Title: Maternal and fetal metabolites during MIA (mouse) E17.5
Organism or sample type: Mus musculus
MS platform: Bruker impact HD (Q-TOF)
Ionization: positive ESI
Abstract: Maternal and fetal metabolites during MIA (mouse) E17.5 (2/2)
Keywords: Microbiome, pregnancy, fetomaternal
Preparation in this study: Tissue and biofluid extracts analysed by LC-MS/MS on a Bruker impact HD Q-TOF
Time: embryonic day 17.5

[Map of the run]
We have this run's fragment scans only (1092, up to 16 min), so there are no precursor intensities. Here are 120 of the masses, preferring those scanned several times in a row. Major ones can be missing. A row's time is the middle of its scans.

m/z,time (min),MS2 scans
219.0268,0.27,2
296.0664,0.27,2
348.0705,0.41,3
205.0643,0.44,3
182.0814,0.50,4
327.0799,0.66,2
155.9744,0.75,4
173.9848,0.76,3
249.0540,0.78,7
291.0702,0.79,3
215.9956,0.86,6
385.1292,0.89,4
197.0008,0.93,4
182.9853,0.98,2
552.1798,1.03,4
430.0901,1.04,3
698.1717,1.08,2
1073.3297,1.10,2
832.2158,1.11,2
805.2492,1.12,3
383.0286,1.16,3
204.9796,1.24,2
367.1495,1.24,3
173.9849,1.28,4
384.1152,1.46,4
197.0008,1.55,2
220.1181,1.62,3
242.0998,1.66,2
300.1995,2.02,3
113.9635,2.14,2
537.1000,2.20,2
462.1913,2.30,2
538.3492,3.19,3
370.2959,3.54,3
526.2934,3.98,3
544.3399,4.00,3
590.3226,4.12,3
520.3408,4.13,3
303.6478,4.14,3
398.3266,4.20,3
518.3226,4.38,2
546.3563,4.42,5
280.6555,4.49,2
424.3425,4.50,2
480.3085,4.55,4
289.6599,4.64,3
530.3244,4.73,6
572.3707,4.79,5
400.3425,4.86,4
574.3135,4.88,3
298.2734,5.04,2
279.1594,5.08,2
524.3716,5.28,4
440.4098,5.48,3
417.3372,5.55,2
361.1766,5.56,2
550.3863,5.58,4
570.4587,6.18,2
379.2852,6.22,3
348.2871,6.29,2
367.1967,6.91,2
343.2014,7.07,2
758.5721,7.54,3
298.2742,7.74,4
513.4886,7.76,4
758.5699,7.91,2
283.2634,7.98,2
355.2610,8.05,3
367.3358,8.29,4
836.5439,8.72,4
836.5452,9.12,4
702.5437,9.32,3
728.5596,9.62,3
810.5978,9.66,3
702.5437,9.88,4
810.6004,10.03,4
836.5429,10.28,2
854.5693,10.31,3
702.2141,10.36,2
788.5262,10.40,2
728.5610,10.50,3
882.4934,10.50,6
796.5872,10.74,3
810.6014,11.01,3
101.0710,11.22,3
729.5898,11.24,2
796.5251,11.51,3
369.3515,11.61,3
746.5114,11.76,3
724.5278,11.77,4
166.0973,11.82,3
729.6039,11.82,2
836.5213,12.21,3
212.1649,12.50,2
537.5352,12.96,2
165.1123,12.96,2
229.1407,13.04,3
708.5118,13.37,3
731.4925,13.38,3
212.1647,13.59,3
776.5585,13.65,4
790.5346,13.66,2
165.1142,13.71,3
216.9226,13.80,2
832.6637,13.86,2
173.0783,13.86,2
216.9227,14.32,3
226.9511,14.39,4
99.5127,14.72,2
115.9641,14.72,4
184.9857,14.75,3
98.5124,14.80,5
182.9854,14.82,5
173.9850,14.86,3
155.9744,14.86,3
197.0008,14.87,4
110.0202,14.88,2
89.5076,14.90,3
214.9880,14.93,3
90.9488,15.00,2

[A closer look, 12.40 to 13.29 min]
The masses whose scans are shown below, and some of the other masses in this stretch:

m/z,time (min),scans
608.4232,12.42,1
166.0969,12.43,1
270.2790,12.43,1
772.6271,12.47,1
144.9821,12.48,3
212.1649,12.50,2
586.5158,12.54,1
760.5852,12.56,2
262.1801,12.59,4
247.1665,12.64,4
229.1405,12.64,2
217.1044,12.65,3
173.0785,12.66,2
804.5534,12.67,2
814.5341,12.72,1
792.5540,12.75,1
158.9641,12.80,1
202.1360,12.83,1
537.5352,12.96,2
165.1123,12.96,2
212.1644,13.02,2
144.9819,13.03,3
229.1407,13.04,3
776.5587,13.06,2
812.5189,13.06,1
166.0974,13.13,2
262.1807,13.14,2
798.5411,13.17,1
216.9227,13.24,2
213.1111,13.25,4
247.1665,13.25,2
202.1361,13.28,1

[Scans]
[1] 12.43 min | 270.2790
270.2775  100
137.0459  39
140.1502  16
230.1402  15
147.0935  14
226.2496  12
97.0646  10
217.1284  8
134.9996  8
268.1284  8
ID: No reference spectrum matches. Formula: undetermined.

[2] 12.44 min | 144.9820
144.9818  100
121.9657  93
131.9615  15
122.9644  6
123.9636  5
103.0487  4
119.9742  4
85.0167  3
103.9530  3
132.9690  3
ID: Likely inorganic or metal-containing ion.

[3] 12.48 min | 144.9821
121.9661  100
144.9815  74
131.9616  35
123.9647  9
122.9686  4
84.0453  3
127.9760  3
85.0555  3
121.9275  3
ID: Likely inorganic or metal-containing ion.

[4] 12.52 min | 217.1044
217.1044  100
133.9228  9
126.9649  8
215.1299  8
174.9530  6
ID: Likely inorganic or metal-containing ion. This scan alone may not settle the call.

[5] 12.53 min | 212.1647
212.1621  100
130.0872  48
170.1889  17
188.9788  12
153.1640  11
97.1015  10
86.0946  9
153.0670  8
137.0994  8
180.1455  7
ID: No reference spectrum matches. Formula: undetermined. By mass alone: 153.1640 C11H21+, 97.1015 C7H13+.

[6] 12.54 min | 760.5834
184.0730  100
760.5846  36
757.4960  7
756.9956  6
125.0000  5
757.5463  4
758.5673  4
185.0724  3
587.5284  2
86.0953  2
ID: [M+H]+ of PC 34:1, C42H82NO8P (rule-based lipid annotation). Sum composition; the individual chains are not resolved.

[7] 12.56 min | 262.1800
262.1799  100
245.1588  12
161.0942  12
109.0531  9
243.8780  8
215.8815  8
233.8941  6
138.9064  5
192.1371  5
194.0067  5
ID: Ion formula probably C16H24NO2+. This scan alone may not settle the call.

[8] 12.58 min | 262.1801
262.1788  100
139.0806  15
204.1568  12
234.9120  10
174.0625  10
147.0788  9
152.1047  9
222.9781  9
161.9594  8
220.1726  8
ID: Ion formula probably C16H24NO2+.

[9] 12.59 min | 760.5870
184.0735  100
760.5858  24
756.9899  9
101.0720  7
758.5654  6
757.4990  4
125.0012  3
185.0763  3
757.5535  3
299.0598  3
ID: Fragments are those of a phosphatidylcholine. Mass fits PC 34:1, C42H82NO8P, as [M+H]+.

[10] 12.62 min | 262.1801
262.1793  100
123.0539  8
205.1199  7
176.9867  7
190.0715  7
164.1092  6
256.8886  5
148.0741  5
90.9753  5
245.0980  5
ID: Ion formula probably C16H24NO2+. This scan alone may not settle the call.

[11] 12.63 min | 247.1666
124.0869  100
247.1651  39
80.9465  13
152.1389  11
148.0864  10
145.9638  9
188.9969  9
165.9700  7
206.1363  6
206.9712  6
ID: Ion formula probably C12H19N6+. This scan alone may not settle the call.

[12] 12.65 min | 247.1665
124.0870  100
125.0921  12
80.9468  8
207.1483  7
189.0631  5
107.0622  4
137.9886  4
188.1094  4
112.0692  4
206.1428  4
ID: Ion formula probably C12H19N6+. This scan alone may not settle the call.

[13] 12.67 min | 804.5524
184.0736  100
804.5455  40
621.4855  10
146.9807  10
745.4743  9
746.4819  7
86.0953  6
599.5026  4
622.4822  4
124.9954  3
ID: [M+H]+ of PC 38:7, C46H78NO8P.

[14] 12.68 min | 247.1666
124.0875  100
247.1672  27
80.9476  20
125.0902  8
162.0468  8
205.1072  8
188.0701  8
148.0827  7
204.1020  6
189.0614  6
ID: Ion formula probably C12H19N6+. This scan alone may not settle the call.

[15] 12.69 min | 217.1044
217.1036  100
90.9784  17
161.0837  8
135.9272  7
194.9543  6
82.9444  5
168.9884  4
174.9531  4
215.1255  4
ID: Likely inorganic or metal-containing ion. This scan alone may not settle the call.

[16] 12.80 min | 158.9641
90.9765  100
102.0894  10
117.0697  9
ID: Likely salt cluster ion.

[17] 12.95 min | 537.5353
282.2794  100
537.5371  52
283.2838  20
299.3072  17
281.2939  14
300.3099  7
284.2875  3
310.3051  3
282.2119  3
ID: [M+H]+ of C34H68N2O2; a weak lead is N-[2-(hexadecanoylamino)ethyl]hexadecanamide, CCCCCCCCCCCCCCCC(=O)NCCNC(=O)CCCCCCCCCCCCCCC or something close to it. Likely class: Fatty Acyls. This scan alone may not settle the call.

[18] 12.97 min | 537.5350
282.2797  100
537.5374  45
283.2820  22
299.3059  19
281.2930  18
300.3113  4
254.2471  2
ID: [M+H]+ of C34H68N2O2; a weak lead is N-[2-(hexadecanoylamino)ethyl]hexadecanamide, CCCCCCCCCCCCCCCC(=O)NCCNC(=O)CCCCCCCCCCCCCCC or something close to it. Likely class: Fatty Acyls.
Possible structures for C34H68N2O2 [M+H]+ (probability): N-[2-(hexadecanoylamino)ethyl]hexadecanamide, CCCCCCCCCCCCCCCC(=O)NCCNC(=O)CCCCCCCCCCCCCCC: 40%; none of these: 60%

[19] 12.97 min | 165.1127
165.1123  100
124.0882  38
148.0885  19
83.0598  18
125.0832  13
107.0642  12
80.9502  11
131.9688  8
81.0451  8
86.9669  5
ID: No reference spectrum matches. Formula: undetermined. By mass alone: 83.0598 C4H7N2+, 81.0451 C4H5N2+.

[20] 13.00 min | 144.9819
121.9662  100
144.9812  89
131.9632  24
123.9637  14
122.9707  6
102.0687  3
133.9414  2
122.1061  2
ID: Likely inorganic or metal-containing ion.

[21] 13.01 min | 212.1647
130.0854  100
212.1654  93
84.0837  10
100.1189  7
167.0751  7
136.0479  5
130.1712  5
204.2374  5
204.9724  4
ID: C12H22NO2+; most likely C12H21NO2 as [M+H]+. No structure assigned. This scan alone may not settle the call.

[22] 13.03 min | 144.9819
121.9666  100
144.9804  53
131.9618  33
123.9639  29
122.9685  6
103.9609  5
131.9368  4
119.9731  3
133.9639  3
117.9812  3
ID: Likely inorganic or metal-containing ion.

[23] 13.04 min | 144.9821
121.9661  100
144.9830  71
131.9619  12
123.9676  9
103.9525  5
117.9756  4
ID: Likely inorganic or metal-containing ion.

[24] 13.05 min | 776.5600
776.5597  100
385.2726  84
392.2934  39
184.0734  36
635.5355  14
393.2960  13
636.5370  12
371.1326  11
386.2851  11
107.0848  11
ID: The ion is C45H79NO7P+. Likely class: Glycerophospholipids.

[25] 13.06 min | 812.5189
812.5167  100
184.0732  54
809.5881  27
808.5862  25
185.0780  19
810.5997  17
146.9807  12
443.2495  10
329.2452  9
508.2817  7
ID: The ion is C45H76NNaO8P+. Likely class: Glycerophospholipids. Another ion of the same compound would help confirm this.

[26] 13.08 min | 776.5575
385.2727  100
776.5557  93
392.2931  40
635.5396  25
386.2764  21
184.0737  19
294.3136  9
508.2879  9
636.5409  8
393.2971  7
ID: Ion formula probably C45H79NO7P+. Likely class: Glycerophospholipids.

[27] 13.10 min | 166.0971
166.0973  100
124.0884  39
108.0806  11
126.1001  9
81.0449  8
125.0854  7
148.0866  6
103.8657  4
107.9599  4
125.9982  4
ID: Ion formula probably C8H12N3O+. This scan alone may not settle the call.

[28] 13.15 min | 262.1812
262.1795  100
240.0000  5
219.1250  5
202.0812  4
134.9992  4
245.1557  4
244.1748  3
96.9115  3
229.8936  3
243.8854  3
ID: Ion formula probably C16H24NO2+. This scan alone may not settle the call.

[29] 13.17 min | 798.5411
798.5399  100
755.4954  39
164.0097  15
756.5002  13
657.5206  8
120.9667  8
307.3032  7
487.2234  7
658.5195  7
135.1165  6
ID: Ion formula probably C45H78NNaO7P+. Likely class: Glycerophospholipids.

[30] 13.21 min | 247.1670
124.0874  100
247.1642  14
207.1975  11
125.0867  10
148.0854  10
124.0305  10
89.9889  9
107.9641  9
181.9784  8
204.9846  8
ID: Ion formula probably C12H19N6+. This scan alone may not settle the call.

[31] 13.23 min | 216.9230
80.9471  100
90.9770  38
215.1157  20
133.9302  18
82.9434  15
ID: Likely inorganic or metal-containing ion.

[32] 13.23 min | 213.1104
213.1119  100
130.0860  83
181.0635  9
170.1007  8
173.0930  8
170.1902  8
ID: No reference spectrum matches. Formula: undetermined.

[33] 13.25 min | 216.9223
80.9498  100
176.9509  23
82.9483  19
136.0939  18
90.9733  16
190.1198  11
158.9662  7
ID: Likely salt cluster ion: C2O2ClF3Na3+.

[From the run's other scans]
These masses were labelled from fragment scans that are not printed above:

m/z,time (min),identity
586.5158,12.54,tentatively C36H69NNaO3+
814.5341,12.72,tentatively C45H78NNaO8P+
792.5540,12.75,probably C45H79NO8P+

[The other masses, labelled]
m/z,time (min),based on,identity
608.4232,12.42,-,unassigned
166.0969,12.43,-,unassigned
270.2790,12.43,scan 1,unassigned
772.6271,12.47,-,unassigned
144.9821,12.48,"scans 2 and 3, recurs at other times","probably an inorganic or metal-containing ion (perhaps background, or a peak's tail)"
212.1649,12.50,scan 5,unassigned
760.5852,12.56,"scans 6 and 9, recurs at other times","PC 34:1, C42H82NO8P [M+H]+ (perhaps background, or a peak's tail)"
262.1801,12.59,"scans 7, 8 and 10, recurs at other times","tentatively C16H24NO2+ (perhaps background, or a peak's tail)"
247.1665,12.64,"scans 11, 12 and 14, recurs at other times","tentatively C12H19N6+ (perhaps background, or a peak's tail)"
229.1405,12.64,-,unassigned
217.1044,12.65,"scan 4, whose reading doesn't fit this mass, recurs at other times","unassigned (perhaps background, or a peak's tail)"
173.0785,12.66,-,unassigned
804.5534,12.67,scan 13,"PC 38:7, C46H78NO8P [M+H]+"
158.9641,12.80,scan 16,probably a salt cluster ion
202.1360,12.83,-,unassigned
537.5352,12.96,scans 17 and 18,"tentatively N-[2-(hexadecanoylamino)ethyl]hexadecanamide or an isomer, C34H68N2O2 [M+H]+, usually a lab contaminant"
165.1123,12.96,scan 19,unassigned
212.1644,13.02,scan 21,probably C12H21NO2 [M+H]+
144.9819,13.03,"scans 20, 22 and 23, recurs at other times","probably an inorganic or metal-containing ion (perhaps background, or a peak's tail)"
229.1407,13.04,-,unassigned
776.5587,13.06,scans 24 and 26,C45H79NO7P+
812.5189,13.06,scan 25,probably C45H76NNaO8P+
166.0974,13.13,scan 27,tentatively C8H12N3O+
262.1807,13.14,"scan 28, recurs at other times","tentatively C16H24NO2+ (perhaps background, or a peak's tail)"
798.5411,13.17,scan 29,tentatively C45H78NNaO7P+
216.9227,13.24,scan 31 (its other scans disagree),probably an inorganic or metal-containing ion
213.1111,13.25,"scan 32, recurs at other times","unassigned (perhaps background, or a peak's tail)"
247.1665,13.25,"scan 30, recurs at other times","tentatively C12H19N6+ (perhaps background, or a peak's tail)"
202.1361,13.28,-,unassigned